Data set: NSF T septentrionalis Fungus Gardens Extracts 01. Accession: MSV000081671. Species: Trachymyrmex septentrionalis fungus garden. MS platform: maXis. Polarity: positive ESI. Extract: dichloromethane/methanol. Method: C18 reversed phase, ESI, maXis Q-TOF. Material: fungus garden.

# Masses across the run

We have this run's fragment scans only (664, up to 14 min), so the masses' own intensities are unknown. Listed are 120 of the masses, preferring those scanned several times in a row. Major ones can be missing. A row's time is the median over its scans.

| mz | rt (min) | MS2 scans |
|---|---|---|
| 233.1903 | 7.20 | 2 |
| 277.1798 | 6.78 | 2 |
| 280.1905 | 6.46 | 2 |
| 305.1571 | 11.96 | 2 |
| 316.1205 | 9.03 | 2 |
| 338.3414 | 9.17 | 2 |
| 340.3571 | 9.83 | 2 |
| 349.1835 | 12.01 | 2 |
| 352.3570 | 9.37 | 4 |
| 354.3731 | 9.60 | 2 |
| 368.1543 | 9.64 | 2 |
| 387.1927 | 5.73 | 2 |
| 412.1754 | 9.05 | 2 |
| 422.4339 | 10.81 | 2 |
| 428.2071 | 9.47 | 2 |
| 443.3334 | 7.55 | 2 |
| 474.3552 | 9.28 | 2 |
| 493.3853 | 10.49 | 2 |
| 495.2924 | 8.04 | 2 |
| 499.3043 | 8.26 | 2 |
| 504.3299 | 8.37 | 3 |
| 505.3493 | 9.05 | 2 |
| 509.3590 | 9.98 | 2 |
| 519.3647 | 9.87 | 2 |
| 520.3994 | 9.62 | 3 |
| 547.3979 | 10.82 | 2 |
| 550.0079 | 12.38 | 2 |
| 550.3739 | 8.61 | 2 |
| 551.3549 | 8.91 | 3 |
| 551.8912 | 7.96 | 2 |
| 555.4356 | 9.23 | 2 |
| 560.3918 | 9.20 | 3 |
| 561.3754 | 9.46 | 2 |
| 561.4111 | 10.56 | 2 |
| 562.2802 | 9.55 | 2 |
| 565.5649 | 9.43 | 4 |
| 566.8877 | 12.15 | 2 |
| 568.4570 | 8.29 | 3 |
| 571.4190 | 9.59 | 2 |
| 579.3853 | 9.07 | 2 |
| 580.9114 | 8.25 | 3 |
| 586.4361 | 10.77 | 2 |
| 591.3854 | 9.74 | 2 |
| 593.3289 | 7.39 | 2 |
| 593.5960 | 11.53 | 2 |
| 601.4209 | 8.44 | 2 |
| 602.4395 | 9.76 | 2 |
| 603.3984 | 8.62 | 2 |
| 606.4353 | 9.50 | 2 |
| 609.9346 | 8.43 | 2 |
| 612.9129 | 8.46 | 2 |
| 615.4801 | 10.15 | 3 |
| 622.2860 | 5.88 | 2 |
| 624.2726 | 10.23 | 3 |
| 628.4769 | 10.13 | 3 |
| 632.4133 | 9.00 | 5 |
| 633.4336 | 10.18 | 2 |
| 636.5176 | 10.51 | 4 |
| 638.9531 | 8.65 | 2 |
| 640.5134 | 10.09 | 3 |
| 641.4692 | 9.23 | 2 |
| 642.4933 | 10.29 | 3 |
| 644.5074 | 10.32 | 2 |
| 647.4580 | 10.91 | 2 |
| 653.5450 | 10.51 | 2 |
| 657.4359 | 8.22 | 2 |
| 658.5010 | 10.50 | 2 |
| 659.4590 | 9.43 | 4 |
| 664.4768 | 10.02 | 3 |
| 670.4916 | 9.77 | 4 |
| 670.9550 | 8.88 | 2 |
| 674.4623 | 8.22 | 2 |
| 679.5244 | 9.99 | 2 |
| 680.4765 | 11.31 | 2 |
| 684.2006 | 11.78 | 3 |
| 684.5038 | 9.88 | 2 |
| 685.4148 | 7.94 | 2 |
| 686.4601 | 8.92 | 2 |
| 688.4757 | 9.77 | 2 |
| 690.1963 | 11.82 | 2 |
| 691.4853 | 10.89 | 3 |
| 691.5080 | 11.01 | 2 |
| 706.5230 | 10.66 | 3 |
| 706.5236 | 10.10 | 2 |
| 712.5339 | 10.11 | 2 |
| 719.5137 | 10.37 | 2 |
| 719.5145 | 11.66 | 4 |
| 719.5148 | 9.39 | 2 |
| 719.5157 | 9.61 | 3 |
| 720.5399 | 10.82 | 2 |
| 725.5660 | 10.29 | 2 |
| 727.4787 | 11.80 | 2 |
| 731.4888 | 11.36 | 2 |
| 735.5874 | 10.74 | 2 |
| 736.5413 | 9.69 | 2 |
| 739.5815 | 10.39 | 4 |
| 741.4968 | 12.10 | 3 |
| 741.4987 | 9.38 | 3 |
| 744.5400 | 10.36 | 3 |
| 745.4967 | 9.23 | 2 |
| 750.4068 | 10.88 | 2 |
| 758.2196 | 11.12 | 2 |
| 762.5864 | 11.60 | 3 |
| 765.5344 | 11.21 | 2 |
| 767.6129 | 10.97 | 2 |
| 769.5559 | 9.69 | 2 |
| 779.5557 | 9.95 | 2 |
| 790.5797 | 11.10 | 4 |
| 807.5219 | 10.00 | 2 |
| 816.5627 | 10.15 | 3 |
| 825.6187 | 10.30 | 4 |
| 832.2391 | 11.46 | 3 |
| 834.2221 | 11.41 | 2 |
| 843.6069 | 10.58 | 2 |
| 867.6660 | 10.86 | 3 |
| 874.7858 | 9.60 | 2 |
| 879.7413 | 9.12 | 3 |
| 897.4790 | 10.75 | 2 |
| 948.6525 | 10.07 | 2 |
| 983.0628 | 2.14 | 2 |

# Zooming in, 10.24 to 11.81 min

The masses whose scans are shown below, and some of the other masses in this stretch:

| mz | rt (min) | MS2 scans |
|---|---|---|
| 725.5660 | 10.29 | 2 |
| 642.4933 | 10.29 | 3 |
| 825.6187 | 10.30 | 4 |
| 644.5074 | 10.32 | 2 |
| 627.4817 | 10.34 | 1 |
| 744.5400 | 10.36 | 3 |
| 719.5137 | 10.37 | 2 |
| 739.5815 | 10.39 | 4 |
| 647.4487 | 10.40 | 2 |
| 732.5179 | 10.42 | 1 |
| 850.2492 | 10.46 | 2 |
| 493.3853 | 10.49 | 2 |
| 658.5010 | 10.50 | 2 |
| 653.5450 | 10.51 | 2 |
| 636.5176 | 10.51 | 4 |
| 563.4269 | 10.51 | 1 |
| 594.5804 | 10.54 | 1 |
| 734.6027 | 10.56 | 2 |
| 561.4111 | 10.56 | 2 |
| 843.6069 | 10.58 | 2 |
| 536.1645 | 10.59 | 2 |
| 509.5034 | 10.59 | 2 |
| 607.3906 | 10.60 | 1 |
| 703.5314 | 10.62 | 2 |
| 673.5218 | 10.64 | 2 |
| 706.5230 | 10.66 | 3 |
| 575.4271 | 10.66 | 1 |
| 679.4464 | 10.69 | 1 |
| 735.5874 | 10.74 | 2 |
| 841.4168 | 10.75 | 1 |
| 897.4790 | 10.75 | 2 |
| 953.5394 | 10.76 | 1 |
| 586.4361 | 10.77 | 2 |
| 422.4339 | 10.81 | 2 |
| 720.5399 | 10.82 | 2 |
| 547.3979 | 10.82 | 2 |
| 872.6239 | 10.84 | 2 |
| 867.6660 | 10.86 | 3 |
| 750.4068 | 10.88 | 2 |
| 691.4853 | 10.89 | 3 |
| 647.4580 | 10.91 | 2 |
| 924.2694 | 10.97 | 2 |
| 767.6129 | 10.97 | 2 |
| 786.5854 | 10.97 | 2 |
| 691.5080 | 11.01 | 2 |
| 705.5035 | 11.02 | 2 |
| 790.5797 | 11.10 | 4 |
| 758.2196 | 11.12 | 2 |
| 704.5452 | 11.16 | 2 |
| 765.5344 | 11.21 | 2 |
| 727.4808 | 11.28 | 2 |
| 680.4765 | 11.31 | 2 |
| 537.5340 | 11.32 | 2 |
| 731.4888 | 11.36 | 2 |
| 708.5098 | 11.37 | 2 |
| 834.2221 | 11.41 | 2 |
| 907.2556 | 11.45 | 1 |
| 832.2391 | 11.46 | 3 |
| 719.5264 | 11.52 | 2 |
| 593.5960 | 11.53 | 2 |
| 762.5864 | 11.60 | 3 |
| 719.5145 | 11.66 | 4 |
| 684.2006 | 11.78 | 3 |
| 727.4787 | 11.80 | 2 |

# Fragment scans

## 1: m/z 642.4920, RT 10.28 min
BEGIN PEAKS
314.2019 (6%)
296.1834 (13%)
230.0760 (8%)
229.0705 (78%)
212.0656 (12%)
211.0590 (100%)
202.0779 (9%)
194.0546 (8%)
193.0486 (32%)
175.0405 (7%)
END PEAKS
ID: Ion formula probably C36H68NO8+. Another ion of the same compound would help confirm this. (p = 0.66).
Peak formulas, by exact mass: 229.0705: C10H13O6+ | 211.0590: C10H11O5+ | 193.0486: C10H9O4+

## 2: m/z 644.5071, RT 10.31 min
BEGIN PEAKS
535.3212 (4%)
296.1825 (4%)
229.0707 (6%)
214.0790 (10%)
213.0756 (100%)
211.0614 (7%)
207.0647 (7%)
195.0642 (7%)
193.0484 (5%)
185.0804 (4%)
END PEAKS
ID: Ion formula probably C36H70NO8+. This scan alone may not settle the call. (p = 0.69).
Peak formulas, by exact mass: 229.0707: C10H13O6+ | 213.0756: C10H13O5+ | 207.0647: C11H11O4+ | 195.0642: C10H11O4+ | 193.0484: C10H9O4+

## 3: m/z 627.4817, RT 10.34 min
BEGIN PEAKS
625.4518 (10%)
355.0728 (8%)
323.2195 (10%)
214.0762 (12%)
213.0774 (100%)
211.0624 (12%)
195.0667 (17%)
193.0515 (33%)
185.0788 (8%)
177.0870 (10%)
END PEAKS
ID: Ion formula probably C36H67O8+. Another ion of the same compound would help confirm this.

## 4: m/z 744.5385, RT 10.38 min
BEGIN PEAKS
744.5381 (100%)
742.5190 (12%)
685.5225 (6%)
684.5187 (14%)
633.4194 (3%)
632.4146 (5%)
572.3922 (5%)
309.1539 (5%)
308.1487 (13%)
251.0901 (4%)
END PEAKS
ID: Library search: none. Candidate ion formulas, none certain: C37H79NO11P+ 0.15. Precursor loses C2H4O2 to 684.5187.

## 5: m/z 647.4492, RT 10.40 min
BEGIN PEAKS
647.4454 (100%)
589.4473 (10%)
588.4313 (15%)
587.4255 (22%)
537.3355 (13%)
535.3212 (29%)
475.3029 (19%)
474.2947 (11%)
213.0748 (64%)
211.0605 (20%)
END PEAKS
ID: C36H64NaO8+; most likely C36H64O8 as [M+Na]+. No structure assigned. (p = 0.85).
Peak formulas, by exact mass: 647.4454: C36H64NaO8+ (precursor) | 589.4473: C36H61O6+ | 587.4255: C34H60NaO6+ (loss of C2H4O2) | 535.3212: C28H48NaO8+ (loss of C8H16) | 475.3029: C26H44NaO6+ (loss of C10H20O2) | 474.2947: C26H43NaO6+• | 213.0748: C10H13O5+ | 211.0605: C10H11O5+

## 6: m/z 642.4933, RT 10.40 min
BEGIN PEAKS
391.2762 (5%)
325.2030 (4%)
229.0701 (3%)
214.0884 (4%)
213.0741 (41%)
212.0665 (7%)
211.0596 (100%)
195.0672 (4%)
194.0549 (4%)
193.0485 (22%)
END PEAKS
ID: C36H68NO8+; most likely C36H64O8 as [M+NH4]+. No structure assigned. Another ion of the same compound would help confirm this. (p = 0.81).
Peak formulas, by exact mass: 211.0596: C10H11O5+ | 193.0485: C10H9O4+

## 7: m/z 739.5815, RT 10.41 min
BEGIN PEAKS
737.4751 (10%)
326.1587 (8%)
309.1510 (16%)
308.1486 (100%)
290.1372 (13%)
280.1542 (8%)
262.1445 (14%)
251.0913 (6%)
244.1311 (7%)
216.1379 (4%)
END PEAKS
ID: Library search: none. Candidate ion formulas, none certain: C42H79N2O8+ 0.38.

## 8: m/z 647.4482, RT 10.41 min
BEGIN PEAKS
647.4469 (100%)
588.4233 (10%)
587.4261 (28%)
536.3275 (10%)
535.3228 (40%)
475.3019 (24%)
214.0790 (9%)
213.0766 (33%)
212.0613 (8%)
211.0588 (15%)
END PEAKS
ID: C36H64NaO8+; most likely C36H64O8 as [M+Na]+. No structure assigned. (p = 0.85).
Peak formulas, by exact mass: 647.4469: C36H64NaO8+ (precursor) | 587.4261: C34H60NaO6+ (loss of C2H4O2) | 535.3228: C28H48NaO8+ (loss of C8H16) | 475.3019: C26H44NaO6+ (loss of C10H20O2) | 213.0766: C10H13O5+

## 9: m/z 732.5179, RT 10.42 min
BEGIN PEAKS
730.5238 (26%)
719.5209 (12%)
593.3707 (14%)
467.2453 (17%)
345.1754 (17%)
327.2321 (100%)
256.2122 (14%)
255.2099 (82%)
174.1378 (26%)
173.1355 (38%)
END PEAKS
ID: Ion formula probably C46H70NO6+. (p = 0.87). Class: Prenol lipids.
Possible structures for C46H66O6 [M+NH4]+ (probability): CC(C)c1ccc2c(c1)CCC1C(C)(C(=O)OCC(O)CCC(O)COC(=O)C3(C)CCCC4(C)c5ccc(C(C)C)cc5CCC34)CCCC21C (0.10) | CC(C)c1ccc2c(c1)CCC1C(C)(C(=O)OCCOCCOCCOC(=O)C3(C)CCCC4(C)c5ccc(C(C)C)cc5CCC34)CCCC21C (0.10) | none of these (0.80)
Peak formulas, by exact mass: 593.3707: C36H51NO6+• | 327.2321: C22H31O2+ | 255.2099: C19H27+

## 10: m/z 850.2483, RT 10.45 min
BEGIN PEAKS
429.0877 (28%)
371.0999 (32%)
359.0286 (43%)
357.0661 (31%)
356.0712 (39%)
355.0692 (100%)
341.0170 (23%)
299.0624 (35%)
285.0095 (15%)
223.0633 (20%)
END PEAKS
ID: Reads as siloxane background ion. (p = 0.95)

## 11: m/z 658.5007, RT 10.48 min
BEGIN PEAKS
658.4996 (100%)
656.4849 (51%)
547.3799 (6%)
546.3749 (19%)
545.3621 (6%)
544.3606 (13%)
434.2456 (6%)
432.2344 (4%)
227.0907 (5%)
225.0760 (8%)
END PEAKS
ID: Ion formula probably C38H69NNaO6+. Another ion of the same compound would help confirm this.

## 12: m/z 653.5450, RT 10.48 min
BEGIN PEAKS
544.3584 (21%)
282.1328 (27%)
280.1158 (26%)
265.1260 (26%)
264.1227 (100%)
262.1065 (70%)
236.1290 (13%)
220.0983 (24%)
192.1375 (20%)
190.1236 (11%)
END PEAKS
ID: Ion formula probably C38H73N2O6+. Another ion of the same compound would help confirm this. (p = 0.61).
Peak formulas, by exact mass: 282.1328: C14H20NO5+ | 264.1227: C14H18NO4+ | 262.1065: C14H16NO4+ | 236.1290: C13H18NO3+ | 192.1375: C12H18NO+

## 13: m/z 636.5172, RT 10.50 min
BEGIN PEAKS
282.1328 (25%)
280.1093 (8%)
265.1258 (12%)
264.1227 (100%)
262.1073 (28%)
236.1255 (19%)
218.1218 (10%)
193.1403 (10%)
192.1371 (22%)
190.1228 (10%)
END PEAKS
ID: Ion formula probably C38H70NO6+. This scan alone may not settle the call. (p = 0.75).
Peak formulas, by exact mass: 282.1328: C14H20NO5+ | 264.1227: C14H18NO4+ | 262.1073: C14H16NO4+ | 192.1371: C12H18NO+ | 190.1228: C12H16NO+

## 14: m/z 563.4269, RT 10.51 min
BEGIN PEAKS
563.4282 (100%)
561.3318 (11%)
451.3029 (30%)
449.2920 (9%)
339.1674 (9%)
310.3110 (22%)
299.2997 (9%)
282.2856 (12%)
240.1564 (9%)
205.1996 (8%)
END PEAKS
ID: Ion formula probably C32H60NaO6+. This scan alone may not settle the call.

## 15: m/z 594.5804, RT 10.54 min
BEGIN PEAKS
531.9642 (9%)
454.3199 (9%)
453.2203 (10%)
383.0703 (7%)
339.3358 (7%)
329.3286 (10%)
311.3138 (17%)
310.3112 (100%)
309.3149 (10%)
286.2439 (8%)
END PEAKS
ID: Ion formula probably C38H76NO3+. (p = 0.82).
Possible structures for C38H75NO3 [M+H]+ (probability): 2-(octadecanoylamino)ethyl octadecanoate, CCCCCCCCCCCCCCCCCC(=O)NCCOC(=O)CCCCCCCCCCCCCCCCC (0.14) | none of these (0.86)
Peak formulas, by exact mass: 310.3112: C20H40NO+ | 309.3149: C21H41O+

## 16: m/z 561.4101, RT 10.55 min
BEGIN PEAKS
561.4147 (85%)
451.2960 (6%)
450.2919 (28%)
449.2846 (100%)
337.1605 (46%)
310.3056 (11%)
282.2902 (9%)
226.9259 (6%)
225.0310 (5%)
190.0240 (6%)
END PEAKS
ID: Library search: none. Candidate ion formulas, none certain: C29H57N2O8+ 0.16.

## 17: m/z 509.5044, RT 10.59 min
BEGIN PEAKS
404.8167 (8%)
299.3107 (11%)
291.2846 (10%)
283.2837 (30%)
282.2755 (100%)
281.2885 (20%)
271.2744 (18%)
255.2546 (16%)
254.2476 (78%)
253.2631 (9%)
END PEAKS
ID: Ion formula probably C32H65N2O2+. This scan alone may not settle the call. Some main peaks are unassigned, so the spectrum may be mixed.

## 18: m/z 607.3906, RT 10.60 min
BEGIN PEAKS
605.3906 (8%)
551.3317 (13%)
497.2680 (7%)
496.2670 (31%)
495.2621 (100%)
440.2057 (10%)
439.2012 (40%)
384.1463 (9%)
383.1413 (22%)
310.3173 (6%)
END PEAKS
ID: Ion formula probably C38H56O4P+. This scan alone may not settle the call.

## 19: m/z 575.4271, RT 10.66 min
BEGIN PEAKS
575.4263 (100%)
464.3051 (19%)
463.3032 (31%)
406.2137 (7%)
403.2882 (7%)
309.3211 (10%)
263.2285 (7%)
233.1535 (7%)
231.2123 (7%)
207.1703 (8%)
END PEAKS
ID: Ion formula probably C33H60NaO6+.

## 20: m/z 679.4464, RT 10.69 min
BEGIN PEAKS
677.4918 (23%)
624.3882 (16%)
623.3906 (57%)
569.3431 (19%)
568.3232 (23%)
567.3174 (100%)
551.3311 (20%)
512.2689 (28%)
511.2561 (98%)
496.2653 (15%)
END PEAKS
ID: Ion formula probably C40H65NaO5P+. Another ion of the same compound would help confirm this.

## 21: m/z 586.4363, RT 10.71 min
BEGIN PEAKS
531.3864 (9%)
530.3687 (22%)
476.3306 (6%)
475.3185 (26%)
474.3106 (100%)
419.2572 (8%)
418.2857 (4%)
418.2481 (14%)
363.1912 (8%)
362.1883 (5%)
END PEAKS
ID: C36H61NO3P+; most likely C36H60NO3P as [M+H]+. No structure assigned. (p = 0.79). Class: Benzene and substituted derivatives.
Possible structures for C36H60NO3P [M+H]+ (probability): CCCCN(CCCC)P(=O)(Oc1ccc(C(C)(C)C)cc1C(C)(C)C)Oc1ccc(C(C)(C)C)cc1C(C)(C)C (in silico) (0.11) | CC(C)(C)c1cc(C(C)(C)C)c(OP(N)(=O)Oc2c(C(C)(C)C)cc(C(C)(C)C)cc2C(C)(C)C)c(C(C)(C)C)c1 (in silico) (0.03) | none of these (0.86)
Peak formulas, by exact mass: 476.3306: C28H47NO3P+ (loss of C8H14) | 475.3185: C28H46NO3P+• | 474.3106: C28H45NO3P+ (loss of C8H16) | 362.1883: C20H29NO3P+

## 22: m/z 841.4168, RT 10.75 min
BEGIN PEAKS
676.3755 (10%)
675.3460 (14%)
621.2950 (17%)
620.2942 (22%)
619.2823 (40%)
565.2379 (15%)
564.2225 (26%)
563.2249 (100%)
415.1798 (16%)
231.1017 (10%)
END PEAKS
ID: Tentatively CC(C)(C)c1cc(CCC(=O)OCC(COC(=O)CCc2ccc(O)cc2)(COC(=O)CCc2ccc(O)cc2)COC(=O)CCc2ccc(O)cc2)cc(C(C)(C)C)c1O (C49H60O12, [M+H]+). (p = 0.59). Class: Carboxylic acids and derivatives. This scan alone may not settle the call.
Possible structures for C49H60O12 [M+H]+ (probability): CC(C)(C)c1cc(CCC(=O)OCC(COC(=O)CCc2ccc(O)cc2)(COC(=O)CCc2ccc(O)cc2)COC(=O)CCc2ccc(O)cc2)cc(C(C)(C)C)c1O (0.59) | none of these (0.41)
Peak formulas, by exact mass: 676.3755: C44H52O6+• | 675.3460: C47H47O4+ | 563.2249: C32H35O9+ | 415.1798: C16H31O12+ | 231.1017: C14H15O3+

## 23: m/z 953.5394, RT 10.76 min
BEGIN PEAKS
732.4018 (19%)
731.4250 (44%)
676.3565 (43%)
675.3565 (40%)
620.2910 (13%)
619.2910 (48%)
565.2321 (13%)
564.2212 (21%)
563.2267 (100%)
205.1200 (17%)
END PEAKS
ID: Ion formula probably C56H74N4NaO8+. Another ion of the same compound would help confirm this. (p = 0.58).
Peak formulas, by exact mass: 620.2910: C32H43N3NaO8+ | 205.1200: C11H18NaO2+

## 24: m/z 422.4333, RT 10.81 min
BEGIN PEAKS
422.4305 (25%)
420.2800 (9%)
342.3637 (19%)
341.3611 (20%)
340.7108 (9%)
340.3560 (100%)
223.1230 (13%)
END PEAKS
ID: Ion formula probably C28H56NO+. This scan alone may not settle the call. (p = 0.86).
Possible structures for C28H55NO [M+H]+ (probability): N-cyclohexyldocosanamide, CCCCCCCCCCCCCCCCCCCCCC(=O)NC1CCCCC1 (0.31) | none of these (0.69)
Peak formulas, by exact mass: 422.4305: C28H56NO+ (precursor) | 340.3560: C22H46NO+ (loss of C6H10)

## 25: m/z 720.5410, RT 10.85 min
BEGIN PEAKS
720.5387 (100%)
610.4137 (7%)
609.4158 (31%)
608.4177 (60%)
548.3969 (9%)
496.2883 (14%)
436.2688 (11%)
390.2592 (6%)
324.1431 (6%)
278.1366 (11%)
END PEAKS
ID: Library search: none. Candidate ion formulas, none certain: C42H74NO8+ 0.42.

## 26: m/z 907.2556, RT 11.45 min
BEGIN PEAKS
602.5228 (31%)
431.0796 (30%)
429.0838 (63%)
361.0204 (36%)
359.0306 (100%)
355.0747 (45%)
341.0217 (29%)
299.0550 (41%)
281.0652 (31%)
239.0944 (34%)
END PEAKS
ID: Reads as siloxane background ion. This scan alone may not settle the call. (p = 0.93)

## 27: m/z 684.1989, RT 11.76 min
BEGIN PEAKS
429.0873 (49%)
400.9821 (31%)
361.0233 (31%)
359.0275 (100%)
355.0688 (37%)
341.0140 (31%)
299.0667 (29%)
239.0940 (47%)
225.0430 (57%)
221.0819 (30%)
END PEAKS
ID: Reads as siloxane background ion. (p = 0.95)

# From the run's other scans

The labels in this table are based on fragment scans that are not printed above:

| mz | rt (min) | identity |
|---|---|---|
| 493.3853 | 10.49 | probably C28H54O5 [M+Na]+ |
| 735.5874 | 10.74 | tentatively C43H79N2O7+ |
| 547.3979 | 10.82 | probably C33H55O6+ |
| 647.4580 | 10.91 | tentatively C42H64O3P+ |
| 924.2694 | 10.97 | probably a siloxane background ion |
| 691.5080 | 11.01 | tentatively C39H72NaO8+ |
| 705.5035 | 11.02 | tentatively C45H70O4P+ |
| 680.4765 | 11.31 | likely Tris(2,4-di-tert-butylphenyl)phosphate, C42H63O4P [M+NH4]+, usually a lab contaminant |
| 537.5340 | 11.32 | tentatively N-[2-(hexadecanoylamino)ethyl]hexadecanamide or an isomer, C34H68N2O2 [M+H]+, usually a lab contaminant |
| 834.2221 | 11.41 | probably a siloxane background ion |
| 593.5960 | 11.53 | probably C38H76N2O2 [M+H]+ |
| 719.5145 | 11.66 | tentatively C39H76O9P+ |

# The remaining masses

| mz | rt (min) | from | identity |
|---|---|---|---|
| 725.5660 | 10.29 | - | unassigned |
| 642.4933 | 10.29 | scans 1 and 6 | probably C36H64O8 [M+NH4]+ |
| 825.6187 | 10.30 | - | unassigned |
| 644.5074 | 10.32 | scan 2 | tentatively C36H70NO8+ |
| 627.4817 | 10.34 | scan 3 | tentatively C36H67O8+ |
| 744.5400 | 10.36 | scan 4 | unassigned |
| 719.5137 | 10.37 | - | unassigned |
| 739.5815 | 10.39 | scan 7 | unassigned |
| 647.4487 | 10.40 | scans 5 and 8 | probably C36H64O8 [M+Na]+ |
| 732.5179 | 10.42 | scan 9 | tentatively C46H70NO6+ |
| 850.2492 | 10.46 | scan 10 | probably a siloxane background ion |
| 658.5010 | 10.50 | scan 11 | tentatively C38H69NNaO6+ |
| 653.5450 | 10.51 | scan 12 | tentatively C38H73N2O6+ |
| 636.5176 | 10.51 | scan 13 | tentatively C38H70NO6+ |
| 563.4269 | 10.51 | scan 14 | tentatively C32H60NaO6+ |
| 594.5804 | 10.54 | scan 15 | tentatively C38H76NO3+ |
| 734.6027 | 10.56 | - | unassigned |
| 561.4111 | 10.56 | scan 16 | unassigned |
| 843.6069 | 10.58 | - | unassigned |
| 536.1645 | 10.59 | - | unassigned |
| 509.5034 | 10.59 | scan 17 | tentatively C32H65N2O2+ (the spectrum may be mixed) |
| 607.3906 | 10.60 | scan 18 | tentatively C38H56O4P+ |
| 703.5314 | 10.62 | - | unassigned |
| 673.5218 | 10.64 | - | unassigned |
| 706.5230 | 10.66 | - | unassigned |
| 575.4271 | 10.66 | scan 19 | tentatively C33H60NaO6+ |
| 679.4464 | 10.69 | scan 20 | tentatively C40H65NaO5P+ |
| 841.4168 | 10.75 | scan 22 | tentatively CC(C)(C)c1cc(CCC(=O)OCC(COC(=O)CCc2ccc(O)cc2)(COC(=O)CCc2ccc(O)cc2)COC(=O)CCc2ccc(O)cc2)cc(C(C)(C)C)c1O, C49H60O12 [M+H]+, usually a lab contaminant |
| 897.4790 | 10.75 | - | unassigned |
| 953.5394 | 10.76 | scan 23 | tentatively C56H74N4NaO8+ |
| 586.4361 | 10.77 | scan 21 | probably C36H60NO3P [M+H]+ |
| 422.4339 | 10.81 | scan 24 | tentatively C28H56NO+ |
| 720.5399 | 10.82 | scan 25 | unassigned |
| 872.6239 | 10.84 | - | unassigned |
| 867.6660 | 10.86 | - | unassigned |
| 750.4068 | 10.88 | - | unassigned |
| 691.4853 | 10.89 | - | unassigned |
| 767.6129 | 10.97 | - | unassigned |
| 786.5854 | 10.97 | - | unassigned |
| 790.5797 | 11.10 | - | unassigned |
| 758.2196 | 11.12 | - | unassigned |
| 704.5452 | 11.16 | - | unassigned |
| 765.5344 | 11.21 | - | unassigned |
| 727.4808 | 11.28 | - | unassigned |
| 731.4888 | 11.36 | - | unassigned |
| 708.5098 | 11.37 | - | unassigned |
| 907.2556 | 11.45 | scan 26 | probably a siloxane background ion |
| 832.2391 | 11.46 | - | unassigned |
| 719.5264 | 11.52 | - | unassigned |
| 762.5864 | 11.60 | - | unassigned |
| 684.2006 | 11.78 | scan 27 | probably a siloxane background ion |
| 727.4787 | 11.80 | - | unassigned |